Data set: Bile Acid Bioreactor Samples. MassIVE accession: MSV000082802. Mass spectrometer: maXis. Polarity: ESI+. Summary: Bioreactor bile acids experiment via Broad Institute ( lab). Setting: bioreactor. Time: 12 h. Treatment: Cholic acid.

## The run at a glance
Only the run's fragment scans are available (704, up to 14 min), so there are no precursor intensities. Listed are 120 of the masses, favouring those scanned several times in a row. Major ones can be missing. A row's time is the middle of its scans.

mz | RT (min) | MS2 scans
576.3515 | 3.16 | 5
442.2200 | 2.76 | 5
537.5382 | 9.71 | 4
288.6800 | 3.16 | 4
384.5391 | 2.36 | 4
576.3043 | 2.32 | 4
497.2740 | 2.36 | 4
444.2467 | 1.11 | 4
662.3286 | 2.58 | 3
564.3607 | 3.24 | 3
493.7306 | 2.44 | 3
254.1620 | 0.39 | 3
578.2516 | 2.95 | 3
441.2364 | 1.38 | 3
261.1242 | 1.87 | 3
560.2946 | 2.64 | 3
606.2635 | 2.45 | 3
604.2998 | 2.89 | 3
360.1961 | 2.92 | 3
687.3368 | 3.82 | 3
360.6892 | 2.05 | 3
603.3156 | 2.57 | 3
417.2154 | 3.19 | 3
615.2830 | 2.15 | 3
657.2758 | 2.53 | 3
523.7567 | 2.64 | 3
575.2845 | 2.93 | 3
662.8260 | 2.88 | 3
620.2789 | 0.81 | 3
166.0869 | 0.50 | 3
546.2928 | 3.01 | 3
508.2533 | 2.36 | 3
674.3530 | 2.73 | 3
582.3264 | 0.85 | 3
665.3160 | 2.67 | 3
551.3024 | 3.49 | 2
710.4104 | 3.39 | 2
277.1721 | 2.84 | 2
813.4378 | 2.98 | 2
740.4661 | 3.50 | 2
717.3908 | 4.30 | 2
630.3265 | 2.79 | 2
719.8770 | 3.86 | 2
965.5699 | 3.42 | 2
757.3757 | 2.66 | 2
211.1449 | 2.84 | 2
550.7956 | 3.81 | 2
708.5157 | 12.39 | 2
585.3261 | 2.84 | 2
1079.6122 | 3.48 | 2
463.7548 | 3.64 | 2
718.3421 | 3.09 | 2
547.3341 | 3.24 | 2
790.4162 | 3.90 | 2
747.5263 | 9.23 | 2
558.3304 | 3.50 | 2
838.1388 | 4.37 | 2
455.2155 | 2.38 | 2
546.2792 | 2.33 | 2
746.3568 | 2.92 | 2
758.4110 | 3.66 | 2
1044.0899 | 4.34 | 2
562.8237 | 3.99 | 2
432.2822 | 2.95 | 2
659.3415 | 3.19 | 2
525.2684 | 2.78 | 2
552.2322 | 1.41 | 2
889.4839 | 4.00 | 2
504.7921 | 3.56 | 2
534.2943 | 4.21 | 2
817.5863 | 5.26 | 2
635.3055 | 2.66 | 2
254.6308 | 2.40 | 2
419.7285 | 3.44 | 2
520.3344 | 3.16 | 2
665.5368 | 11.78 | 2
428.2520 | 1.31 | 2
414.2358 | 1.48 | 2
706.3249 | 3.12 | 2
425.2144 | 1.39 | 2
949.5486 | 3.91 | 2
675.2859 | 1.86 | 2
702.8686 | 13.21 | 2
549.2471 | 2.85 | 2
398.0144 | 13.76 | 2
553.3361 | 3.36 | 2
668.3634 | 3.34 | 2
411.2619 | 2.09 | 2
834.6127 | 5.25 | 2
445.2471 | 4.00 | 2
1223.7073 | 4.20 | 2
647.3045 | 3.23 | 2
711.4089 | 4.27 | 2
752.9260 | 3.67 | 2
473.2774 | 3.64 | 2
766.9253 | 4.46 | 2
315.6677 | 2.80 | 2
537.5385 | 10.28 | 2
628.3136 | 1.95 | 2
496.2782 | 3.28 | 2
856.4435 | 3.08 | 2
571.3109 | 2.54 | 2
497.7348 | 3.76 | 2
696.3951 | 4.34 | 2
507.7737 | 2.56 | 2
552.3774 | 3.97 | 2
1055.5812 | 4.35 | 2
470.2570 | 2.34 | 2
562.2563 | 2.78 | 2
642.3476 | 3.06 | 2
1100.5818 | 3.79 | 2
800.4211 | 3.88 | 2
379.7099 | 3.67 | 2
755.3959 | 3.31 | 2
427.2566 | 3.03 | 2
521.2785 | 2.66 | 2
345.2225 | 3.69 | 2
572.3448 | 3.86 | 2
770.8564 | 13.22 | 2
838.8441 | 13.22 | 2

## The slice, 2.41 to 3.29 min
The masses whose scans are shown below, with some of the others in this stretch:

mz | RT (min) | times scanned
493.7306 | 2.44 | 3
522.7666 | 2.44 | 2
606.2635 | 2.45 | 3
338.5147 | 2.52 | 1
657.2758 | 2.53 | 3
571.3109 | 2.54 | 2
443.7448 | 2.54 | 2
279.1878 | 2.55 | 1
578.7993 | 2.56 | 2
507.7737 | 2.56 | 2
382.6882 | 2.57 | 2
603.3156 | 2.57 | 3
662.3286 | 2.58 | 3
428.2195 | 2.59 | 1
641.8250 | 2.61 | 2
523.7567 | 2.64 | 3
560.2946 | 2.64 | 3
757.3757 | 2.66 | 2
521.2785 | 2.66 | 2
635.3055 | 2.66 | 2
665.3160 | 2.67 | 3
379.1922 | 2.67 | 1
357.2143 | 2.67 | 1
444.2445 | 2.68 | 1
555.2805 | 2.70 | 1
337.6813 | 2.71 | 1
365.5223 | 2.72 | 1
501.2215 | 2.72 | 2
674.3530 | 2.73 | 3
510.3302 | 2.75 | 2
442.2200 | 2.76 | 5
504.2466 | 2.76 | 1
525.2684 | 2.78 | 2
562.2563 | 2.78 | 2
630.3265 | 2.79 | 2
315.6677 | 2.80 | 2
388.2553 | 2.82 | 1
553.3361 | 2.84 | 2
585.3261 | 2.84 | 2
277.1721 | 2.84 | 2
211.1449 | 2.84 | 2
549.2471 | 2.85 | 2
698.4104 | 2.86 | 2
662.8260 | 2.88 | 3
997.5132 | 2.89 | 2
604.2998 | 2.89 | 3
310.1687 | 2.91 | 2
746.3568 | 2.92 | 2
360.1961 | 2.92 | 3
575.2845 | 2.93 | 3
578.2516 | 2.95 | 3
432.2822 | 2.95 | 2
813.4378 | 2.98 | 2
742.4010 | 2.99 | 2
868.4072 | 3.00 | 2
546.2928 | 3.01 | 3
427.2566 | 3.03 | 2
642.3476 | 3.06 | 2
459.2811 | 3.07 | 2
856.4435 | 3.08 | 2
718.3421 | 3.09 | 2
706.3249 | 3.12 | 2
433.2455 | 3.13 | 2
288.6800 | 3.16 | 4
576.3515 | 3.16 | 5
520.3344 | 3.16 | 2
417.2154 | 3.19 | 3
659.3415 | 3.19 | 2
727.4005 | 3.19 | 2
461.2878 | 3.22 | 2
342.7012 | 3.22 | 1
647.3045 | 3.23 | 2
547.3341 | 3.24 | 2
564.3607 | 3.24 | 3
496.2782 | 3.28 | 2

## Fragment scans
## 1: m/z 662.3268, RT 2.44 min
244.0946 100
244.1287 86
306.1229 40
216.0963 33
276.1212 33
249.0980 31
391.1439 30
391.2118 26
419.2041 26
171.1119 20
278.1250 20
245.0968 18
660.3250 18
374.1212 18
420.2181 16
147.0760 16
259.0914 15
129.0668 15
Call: C29H44N9O9+; most likely C29H43N9O9 as [M+H]+. No structure assigned. Confidence 0.88. Class: Polypeptides. This scan alone may not settle the call.
Chance of each structure for C29H43N9O9 [M+H]+:
- 9% CC(C)CC(NC(=O)CNC(=O)C(Cc1cnc[nH]1)NC(=O)C1CCC(=O)N1)C(=O)N1CCCC1C(=O)NC(CCC(N)=O)C(=O)O (in silico)
- 7% CCC(C)C(NC(=O)CNC(=O)C(Cc1cnc[nH]1)NC(=O)C1CCC(=O)N1)C(=O)N1CCCC1C(=O)NC(CCC(N)=O)C(=O)O (in silico)
- 84% none of these
Fragment ions:
- 129.0668 C5H9N2O2+
- 147.0760 C5H11N2O3+

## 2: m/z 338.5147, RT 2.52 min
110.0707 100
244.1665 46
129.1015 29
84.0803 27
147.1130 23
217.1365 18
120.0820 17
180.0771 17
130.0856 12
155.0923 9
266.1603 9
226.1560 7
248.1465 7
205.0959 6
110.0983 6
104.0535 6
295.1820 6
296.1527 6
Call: By mass alone: 110.0983 C7H12N+, 84.0803 C5H10N+. Possible markers: 84.0803 (lysine or pipecolate immonium). Formula: undetermined. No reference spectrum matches.

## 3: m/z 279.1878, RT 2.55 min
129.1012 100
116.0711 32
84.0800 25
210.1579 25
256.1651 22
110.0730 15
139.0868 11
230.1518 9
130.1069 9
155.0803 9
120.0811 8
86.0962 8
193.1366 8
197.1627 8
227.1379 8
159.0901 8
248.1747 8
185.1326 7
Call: By mass alone: 116.0711 C5H10NO2+, 86.0962 C5H12N+, 84.0800 C5H10N+. Possible markers: 84.0800 (lysine or pipecolate immonium). Formula: undetermined. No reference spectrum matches.

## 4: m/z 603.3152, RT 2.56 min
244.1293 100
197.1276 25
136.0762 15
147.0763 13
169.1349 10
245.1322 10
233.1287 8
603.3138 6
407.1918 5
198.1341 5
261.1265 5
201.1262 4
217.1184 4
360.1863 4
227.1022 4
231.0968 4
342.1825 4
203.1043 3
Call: Likely CC(C)C(N)C(=O)N1CCCC1C(=O)NC(Cc1ccc(O)cc1)C(=O)N1CCCC1C(=O)NC(CCC(N)=O)C(=O)O or a close isomer (C29H42N6O8, [M+H]+). Confidence 0.76. Class: Polypeptides.
Fragment ions:
- 136.0762 C8H10NO+
- 147.0763 C5H11N2O3+
- 169.1349 C9H17N2O+
- 197.1276 C10H17N2O2+
- 198.1341 C8H16N5O+
- 201.1262 C14H17O+
- 233.1287 C13H17N2O2+
- 244.1293 C10H18N3O4+
- 261.1265 C19H17O+
- 603.3138 precursor

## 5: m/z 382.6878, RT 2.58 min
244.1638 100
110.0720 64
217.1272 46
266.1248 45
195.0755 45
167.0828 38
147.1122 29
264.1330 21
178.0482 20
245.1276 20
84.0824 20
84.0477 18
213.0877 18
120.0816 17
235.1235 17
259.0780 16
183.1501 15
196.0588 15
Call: By mass alone: 84.0824 C5H10N+. Possible markers: 84.0824 (lysine or pipecolate immonium). Formula: undetermined. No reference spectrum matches.

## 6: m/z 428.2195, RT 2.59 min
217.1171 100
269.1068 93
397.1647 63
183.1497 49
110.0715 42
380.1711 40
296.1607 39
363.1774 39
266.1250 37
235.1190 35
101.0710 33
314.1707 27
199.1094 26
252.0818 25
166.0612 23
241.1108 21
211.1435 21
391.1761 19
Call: By mass alone: 101.0710 C4H9N2O+. Formula candidates: C23H30N3O5+, score 0.18. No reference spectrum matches.

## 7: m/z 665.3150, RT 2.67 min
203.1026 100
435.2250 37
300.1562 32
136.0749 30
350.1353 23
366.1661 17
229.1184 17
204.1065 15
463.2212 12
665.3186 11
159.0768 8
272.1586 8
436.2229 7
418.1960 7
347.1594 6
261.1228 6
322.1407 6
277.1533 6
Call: C30H45N6O11+; most likely C30H44N6O11 as [M+H]+. No structure assigned. Confidence 0.78.
Fragment ions:
- 136.0749 C8H10NO+
- 159.0768 C6H11N2O3+
- 261.1228 C14H17N2O3+
- 665.3186 precursor

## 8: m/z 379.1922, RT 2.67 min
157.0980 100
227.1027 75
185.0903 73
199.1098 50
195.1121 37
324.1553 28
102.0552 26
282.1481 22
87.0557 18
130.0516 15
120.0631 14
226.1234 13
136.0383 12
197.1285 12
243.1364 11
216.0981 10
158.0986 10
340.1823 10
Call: C16H28N4NaO5+; most likely C16H28N4O5 as [M+Na]+. No structure assigned. This ion alone may not settle the call. Confidence 0.82.
Fragment ions:
- 87.0557 C3H7N2O+
- 102.0552 C4H8NO2+
- 130.0516 C5H8NO3+
- 226.1234 C15H16NO+
- 340.1823 C14H27N3NaO5+ (C2HN lost)

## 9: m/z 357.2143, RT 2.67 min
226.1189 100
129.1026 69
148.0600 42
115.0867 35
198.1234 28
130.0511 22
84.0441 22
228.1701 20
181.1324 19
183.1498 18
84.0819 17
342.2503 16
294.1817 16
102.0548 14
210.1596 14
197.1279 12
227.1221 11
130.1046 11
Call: C16H29N4O5+; most likely C16H28N4O5 as [M+H]+. No structure assigned. Confidence 0.89.
Chance of each structure for C16H28N4O5 [M+H]+:
- 16% Pro-Gln-Ile, CCC(C)C(NC(=O)C(CCC(N)=O)NC(=O)C1CCCN1)C(=O)O
- 84% none of these
Fragment ions:
- 84.0441 C4H6NO+
- 84.0819 C5H10N+
- 102.0548 C4H8NO2+
- 115.0867 C5H11N2O+
- 129.1026 C6H13N2O+
- 130.0511 C5H8NO3+
- 148.0600 C5H10NO4+
- 181.1324 C10H17N2O+
- 183.1498 C10H19N2O+
- 197.1279 C10H17N2O2+
- 198.1234 C9H16N3O2+
- 210.1596 C11H20N3O+
- 226.1189 C10H16N3O3+
- 228.1701 C11H22N3O2+
- 294.1817 C15H24N3O3+ (CH5NO2 lost)

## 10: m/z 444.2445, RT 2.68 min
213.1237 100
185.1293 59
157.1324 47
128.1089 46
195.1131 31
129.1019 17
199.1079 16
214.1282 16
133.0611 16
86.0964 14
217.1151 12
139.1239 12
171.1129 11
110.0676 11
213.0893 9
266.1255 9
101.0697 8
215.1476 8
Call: By mass alone: 139.1239 C8H15N2+, 128.1089 C7H14NO+, 101.0697 C4H9N2O+, 86.0964 C5H12N+. Formula: undetermined. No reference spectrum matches.

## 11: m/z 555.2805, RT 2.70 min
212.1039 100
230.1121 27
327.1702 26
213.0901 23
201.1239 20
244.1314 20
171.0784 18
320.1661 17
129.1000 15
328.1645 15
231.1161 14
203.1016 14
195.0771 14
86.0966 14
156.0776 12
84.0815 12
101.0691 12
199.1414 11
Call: By mass alone: 101.0691 C4H9N2O+, 86.0966 C5H12N+, 84.0815 C5H10N+. Formula: undetermined. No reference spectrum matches.

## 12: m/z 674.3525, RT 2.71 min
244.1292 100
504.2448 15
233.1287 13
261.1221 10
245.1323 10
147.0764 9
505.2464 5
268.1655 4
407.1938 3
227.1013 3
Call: [M+H]+ of C32H47N7O9; a weak lead is CC(N)C(=O)NC(C(=O)N1CCCC1C(=O)NC(Cc1ccc(O)cc1)C(=O)N1CCCC1C(=O)NC(CCC(N)=O)C(=O)O)C(C)C or something close to it. Confidence 0.51.
Fragment ions:
- 147.0764 C5H11N2O3+
- 233.1287 C13H17N2O2+
- 268.1655 C13H22N3O3+

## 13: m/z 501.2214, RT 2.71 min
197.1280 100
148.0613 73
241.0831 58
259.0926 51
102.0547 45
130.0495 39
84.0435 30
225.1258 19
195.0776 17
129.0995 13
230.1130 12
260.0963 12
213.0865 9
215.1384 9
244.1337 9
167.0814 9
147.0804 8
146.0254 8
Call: C21H33N4O10+; most likely C21H32N4O10 as [M+H]+. No structure assigned. Confidence 0.85. Class: Polypeptides.
Chance of each structure for C21H32N4O10 [M+H]+:
- 8% CC(C)CC(NC(=O)C1CCC(=O)N1)C(=O)NC(CCC(=O)O)C(=O)NC(CCC(=O)O)C(=O)O (in silico)
- 7% CCC(C)C(NC(=O)C1CCC(=O)N1)C(=O)NC(CCC(=O)O)C(=O)NC(CCC(=O)O)C(=O)O (in silico)
- 85% none of these
Fragment ions:
- 84.0435 C4H6NO+
- 102.0547 C4H8NO2+
- 130.0495 C5H8NO3+
- 147.0804 C10H11O+
- 148.0613 C5H10NO4+
- 167.0814 C8H11N2O2+
- 195.0776 C9H11N2O3+
- 197.1280 C10H17N2O2+
- 213.0865 C9H13N2O4+
- 215.1384 C10H19N2O3+
- 230.1130 C9H16N3O4+
- 244.1337 C15H18NO2+
- 259.0926 C10H15N2O6+

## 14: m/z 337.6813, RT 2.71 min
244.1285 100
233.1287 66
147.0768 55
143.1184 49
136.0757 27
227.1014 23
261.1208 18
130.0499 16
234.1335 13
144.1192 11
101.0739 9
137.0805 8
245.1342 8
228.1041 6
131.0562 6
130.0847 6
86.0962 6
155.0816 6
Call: By mass alone: 86.0962 C5H12N+. Formula: undetermined. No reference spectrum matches.

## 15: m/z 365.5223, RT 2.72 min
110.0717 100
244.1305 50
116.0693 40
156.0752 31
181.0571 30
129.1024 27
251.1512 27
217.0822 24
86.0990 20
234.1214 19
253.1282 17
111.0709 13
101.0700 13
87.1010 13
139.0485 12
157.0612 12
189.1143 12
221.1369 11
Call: By mass alone: 116.0693 C5H10NO2+, 101.0700 C4H9N2O+. Formula: undetermined. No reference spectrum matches.

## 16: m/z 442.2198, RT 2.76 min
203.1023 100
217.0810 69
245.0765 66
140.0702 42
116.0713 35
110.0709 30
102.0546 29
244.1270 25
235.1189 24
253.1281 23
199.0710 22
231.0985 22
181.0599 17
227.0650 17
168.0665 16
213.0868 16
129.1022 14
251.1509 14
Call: By mass alone: 116.0713 C5H10NO2+, 102.0546 C4H8NO2+. Formula candidates: C20H32N3O8+, score 0.09. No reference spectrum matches.

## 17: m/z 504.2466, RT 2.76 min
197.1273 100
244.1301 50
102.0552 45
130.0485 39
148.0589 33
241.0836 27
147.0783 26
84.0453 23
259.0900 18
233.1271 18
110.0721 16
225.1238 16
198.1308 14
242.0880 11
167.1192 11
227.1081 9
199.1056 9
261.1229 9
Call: Ion formula probably C24H34N5O7+. The call may need more than this one scan. Confidence 0.60.
Chance of each structure for C24H33N5O7 [M+H]+:
- 10% NC(=O)CCC(NC(=O)C1CCCN1C(=O)C(Cc1ccc(O)cc1)NC(=O)C1CCCN1)C(=O)O (in silico)
- 90% none of these
Fragment ions:
- 84.0453 C4H6NO+
- 102.0552 C4H8NO2+
- 110.0721 C5H8N3+
- 167.1192 C9H15N2O+
- 197.1273 C10H17N2O2+
- 225.1238 C11H17N2O3+
- 227.1081 C15H15O2+
- 244.1301 C10H18N3O4+
- 259.0900 C10H15N2O6+
- 261.1229 C14H17N2O3+

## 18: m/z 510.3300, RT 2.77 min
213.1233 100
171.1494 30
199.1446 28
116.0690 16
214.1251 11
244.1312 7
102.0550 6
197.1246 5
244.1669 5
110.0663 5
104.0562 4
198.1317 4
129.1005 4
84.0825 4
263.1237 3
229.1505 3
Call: Likely CC(C)C(N)C(=O)NC(C(=O)NC(C(=O)N1CCCC1C(=O)N1CCCC1C(=O)O)C(C)C)C(C)C or a close isomer (C25H43N5O6, [M+H]+). Confidence 0.73. Class: Polypeptides.
Fragment ions:
- 102.0550 C4H8NO2+
- 171.1494 C9H19N2O+
- 197.1246 C5H17N4O4+
- 199.1446 C10H19N2O2+
- 213.1233 C10H17N2O3+

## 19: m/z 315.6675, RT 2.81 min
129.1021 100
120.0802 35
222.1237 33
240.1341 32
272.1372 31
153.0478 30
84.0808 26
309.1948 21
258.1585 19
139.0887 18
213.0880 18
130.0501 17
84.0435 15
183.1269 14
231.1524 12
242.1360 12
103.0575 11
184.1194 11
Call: By mass alone: 84.0808 C5H10N+. Possible markers: 84.0808 (lysine or pipecolate immonium). Formula: undetermined. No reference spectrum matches.

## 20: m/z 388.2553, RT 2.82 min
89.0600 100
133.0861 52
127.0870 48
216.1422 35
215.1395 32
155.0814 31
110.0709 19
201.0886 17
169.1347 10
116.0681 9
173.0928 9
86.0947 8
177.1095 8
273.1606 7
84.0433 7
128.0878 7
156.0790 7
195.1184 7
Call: By mass alone: 89.0600 C4H9O2+, 86.0947 C5H12N+. Possible markers: 89.0600 (polyethylene glycol unit). Formula: undetermined. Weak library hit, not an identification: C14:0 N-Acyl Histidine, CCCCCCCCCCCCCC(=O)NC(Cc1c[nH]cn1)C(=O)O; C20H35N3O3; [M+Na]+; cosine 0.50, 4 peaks.

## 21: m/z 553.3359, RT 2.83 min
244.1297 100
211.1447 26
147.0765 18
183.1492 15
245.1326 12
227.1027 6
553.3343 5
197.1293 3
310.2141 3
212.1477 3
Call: [M+H]+ of C26H44N6O7; a weak lead is CC(C)CC(N)C(=O)N1CCCC1C(=O)NC(C(=O)N1CCCC1C(=O)NC(CCC(N)=O)C(=O)O)C(C)C or something close to it. Confidence 0.54.
Fragment ions:
- 147.0765 C5H11N2O3+
- 183.1492 C10H19N2O+
- 211.1447 C11H19N2O2+
- 244.1297 C10H18N3O4+
- 553.3343 precursor

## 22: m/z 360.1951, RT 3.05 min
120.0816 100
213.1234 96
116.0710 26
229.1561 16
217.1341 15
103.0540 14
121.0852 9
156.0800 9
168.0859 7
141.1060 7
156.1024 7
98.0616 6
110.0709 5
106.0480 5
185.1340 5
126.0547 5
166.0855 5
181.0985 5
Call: Likely Phe-Pro-Pro, NC(Cc1ccccc1)C(=O)N1CCCC1C(=O)N1CCCC1C(=O)O or a close isomer (C19H25N3O4, [M+H]+). Confidence 0.72. Class: Polypeptides.
Fragment ions:
- 98.0616 C5H8NO+
- 103.0540 C8H7+
- 106.0480 C3H8NO3+
- 110.0709 C5H8N3+
- 116.0710 C5H10NO2+
- 120.0816 C8H10N+
- 126.0547 C6H8NO2+
- 156.0800 C11H10N+
- 156.1024 C8H14NO2+
- 166.0855 C9H12NO2+
- 181.0985 C9H13N2O2+
- 185.1340 C14H17+
- 213.1234 C10H17N2O3+
- 217.1341 C13H17N2O+

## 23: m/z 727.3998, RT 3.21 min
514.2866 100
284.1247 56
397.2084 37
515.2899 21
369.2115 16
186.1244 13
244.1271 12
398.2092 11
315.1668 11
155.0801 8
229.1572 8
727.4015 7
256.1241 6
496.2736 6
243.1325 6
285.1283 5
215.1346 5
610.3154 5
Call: Ion formula probably C32H55N8O11+. Confidence 0.88.
Fragment ions:
- 186.1244 C8H16N3O2+
- 256.1241 C6H18N5O6+
- 727.4015 precursor

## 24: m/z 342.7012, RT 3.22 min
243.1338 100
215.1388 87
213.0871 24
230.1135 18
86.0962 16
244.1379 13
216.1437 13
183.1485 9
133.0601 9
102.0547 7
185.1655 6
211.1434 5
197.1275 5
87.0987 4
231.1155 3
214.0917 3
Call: By mass alone: 102.0547 C4H8NO2+, 86.0962 C5H12N+. Possible markers: 86.0962 (leucine or isoleucine immonium). Formula: undetermined. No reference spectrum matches.

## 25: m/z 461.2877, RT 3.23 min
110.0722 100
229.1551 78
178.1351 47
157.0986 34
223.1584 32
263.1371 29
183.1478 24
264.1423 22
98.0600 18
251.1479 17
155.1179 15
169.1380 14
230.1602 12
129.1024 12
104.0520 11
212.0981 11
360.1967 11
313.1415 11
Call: Formula: undetermined. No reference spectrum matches.

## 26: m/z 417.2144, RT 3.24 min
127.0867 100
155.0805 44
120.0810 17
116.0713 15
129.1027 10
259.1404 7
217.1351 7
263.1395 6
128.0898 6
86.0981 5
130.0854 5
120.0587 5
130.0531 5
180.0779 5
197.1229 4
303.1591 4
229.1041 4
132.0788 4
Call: Ion formula probably C21H29N4O5+. Confidence 0.58.
Chance of each structure for C21H28N4O5 [M+H]+:
- 6% NC(Cc1ccccc1)C(=O)N1CCCC1C(=O)NCC(=O)N1CCCC1C(=O)O
- 5% NCC(=O)N1CCCC1C(=O)NC(Cc1ccccc1)C(=O)N1CCCC1C(=O)O (in silico)
- 3% NCC(=O)N1CCCC1C(=O)N1CCCC1C(=O)NC(Cc1ccccc1)C(=O)O (in silico)
- 3% CC=C(NC(=O)C(C)N)C(=O)NC(Cc1ccccc1)C(=O)N1CCCC1C(=O)O (in silico)
- 83% none of these
Fragment ions:
- 86.0981 C5H12N+
- 116.0713 C5H10NO2+
- 120.0810 C8H10N+
- 127.0867 C6H11N2O+
- 129.1027 C6H13N2O+
- 130.0854 C6H12NO2+
- 155.0805 C7H11N2O2+
- 180.0779 C8H10N3O2+
- 197.1229 C5H17N4O4+
- 217.1351 C13H17N2O+
- 259.1404 C10H19N4O4+
- 263.1395 C14H19N2O3+

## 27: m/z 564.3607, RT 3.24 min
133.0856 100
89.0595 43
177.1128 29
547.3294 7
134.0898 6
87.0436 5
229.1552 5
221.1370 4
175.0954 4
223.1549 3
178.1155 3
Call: Level 3: C24H50O13 | [M+NH4]+ | dodecaethylene glycol or isomer | OCCOCCOCCOCCOCCOCCOCCOCCOCCOCCOCCOCCO. Class: Organic oxygen compounds / Organooxygen compounds.
Fragment ions:
- 87.0436 C4H7O2+
- 89.0595 C4H9O2+
- 133.0856 C6H13O3+
- 175.0954 C8H15O4+
- 177.1128 C8H17O4+
- 221.1370 C10H21O5+
- 547.3294 C24H51O13+ (NH3 lost)

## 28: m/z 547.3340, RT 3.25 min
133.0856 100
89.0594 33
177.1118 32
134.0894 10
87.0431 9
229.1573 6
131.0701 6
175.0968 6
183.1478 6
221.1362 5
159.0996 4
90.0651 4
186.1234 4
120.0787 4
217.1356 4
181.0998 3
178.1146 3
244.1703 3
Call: Comes out with scan 27, and the two masses fit one molecule, C24H50O13, as [M+NH4]+ there and [M+H]+ here. [M+H]+ of C24H50O13, probably dodecaethylene glycol, OCCOCCOCCOCCOCCOCCOCCOCCOCCOCCOCCOCCO. Confidence 0.84. Class: Organooxygen compounds.
Chance of each structure for C24H50O13 [M+H]+:
- 84% dodecaethylene glycol, OCCOCCOCCOCCOCCOCCOCCOCCOCCOCCOCCOCCO
- 16% none of these
Fragment ions:
- 87.0431 C4H7O2+
- 89.0594 C4H9O2+ (*CCOCCO)
- 131.0701 C6H11O3+
- 133.0856 C6H13O3+ (*CCOCCOCCO)
- 175.0968 C8H15O4+
- 177.1118 C8H17O4+ (*CCOCCOCCOCCO)
- 221.1362 C10H21O5+ (*CCOCCOCCOCCOCCO)
- 229.1573 C16H21O+

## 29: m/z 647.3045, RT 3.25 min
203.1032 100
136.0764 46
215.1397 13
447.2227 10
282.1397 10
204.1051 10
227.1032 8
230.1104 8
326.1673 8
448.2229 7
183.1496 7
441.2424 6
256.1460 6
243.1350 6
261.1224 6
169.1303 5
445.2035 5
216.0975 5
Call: C30H43N6O10+; most likely C30H42N6O10 as [M+H]+. No structure assigned. Confidence 0.88. Class: Polypeptides. This scan alone may not settle the call.
Chance of each structure for C30H42N6O10 [M+H]+:
- 14% CC(NC(=O)C(NC(=O)C1CCC(=O)N1)C(C)C)C(=O)NC(Cc1ccc(O)cc1)C(=O)N1CCCC1C(=O)NC(CO)C(=O)O (in silico)
- 86% none of these
Fragment ions:
- 136.0764 C8H10NO+
- 183.1496 C10H19N2O+
- 215.1397 C10H19N2O3+
- 216.0975 C8H14N3O4+
- 256.1460 C15H18N3O+
- 282.1397 C8H20N5O6+

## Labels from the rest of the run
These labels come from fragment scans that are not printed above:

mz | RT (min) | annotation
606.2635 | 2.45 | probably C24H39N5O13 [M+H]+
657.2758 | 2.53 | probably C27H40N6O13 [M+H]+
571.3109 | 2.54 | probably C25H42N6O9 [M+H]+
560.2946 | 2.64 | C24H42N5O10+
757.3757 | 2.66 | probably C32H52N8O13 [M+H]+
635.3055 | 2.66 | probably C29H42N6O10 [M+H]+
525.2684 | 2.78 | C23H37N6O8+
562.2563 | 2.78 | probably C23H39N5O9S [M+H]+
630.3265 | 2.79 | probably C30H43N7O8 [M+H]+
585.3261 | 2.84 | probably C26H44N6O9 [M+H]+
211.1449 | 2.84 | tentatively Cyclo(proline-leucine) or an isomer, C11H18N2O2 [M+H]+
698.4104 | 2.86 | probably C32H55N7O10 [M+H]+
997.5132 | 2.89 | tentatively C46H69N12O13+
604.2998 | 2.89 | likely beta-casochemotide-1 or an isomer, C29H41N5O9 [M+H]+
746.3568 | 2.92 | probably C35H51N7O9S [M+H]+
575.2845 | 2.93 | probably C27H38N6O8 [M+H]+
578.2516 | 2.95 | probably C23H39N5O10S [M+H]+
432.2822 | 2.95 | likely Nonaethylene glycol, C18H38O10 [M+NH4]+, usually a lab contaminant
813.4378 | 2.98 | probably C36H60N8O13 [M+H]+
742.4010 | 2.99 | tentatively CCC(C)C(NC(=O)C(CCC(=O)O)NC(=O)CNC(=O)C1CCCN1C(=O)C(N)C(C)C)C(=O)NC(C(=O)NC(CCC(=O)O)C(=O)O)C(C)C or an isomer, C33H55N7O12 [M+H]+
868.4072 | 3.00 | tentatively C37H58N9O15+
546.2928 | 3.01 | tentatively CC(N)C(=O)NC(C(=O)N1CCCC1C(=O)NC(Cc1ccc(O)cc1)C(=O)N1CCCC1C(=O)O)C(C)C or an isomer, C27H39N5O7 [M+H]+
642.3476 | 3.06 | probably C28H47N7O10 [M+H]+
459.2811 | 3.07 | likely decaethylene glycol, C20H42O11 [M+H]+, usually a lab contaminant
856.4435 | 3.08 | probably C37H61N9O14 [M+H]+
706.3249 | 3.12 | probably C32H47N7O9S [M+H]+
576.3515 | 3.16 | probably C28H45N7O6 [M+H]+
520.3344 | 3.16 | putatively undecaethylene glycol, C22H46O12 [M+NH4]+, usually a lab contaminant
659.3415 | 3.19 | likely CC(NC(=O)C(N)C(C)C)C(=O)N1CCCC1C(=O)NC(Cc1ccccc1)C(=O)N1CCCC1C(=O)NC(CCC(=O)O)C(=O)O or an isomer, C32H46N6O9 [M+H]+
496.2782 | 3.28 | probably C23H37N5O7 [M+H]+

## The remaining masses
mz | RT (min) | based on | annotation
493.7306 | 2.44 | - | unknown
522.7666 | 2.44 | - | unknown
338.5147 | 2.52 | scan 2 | unknown
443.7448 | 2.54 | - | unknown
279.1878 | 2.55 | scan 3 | unknown
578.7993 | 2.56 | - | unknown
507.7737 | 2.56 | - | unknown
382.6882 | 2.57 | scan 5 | unknown
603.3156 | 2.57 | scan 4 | likely CC(C)C(N)C(=O)N1CCCC1C(=O)NC(Cc1ccc(O)cc1)C(=O)N1CCCC1C(=O)NC(CCC(N)=O)C(=O)O or an isomer, C29H42N6O8 [M+H]+
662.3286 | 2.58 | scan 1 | probably C29H43N9O9 [M+H]+
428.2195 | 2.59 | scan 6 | unknown
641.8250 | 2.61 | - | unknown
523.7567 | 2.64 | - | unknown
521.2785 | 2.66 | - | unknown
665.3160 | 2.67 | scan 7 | probably C30H44N6O11 [M+H]+
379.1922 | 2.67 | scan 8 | probably C16H28N4O5 [M+Na]+
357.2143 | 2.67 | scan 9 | probably C16H28N4O5 [M+H]+
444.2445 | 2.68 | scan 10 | unknown
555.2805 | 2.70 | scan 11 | unknown
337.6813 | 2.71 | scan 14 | unknown
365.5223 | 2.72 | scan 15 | unknown
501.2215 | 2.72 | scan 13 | probably C21H32N4O10 [M+H]+
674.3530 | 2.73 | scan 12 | tentatively CC(N)C(=O)NC(C(=O)N1CCCC1C(=O)NC(Cc1ccc(O)cc1)C(=O)N1CCCC1C(=O)NC(CCC(N)=O)C(=O)O)C(C)C or an isomer, C32H47N7O9 [M+H]+
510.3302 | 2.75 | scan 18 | likely CC(C)C(N)C(=O)NC(C(=O)NC(C(=O)N1CCCC1C(=O)N1CCCC1C(=O)O)C(C)C)C(C)C or an isomer, C25H43N5O6 [M+H]+
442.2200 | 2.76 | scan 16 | unknown
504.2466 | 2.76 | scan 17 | tentatively C24H34N5O7+
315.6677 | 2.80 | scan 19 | unknown
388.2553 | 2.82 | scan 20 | unknown
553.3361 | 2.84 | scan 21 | tentatively CC(C)CC(N)C(=O)N1CCCC1C(=O)NC(C(=O)N1CCCC1C(=O)NC(CCC(N)=O)C(=O)O)C(C)C or an isomer, C26H44N6O7 [M+H]+
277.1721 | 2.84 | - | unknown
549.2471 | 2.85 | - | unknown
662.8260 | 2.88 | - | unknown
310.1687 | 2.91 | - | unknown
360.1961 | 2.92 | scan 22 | likely Phe-Pro-Pro or an isomer, C19H25N3O4 [M+H]+
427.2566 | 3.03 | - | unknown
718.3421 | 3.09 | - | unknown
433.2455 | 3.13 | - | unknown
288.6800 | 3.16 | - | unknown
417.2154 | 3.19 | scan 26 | tentatively C21H29N4O5+
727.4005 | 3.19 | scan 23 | tentatively C32H55N8O11+
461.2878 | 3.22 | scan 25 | unknown
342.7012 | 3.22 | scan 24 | unknown
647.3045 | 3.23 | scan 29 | probably C30H42N6O10 [M+H]+
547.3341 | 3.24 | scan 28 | likely dodecaethylene glycol, C24H50O13 [M+H]+, usually a lab contaminant
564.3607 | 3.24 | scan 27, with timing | probably [M+NH4]+ of the molecule that gives 547.3341 (likely dodecaethylene glycol), usually a lab contaminant

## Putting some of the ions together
- At 3.24 min, 2 masses probably come from one molecule, likely dodecaethylene glycol (C24H50O13), usually a lab contaminant: 547.3341 [M+H]+ and 564.3607 [M+NH4]+.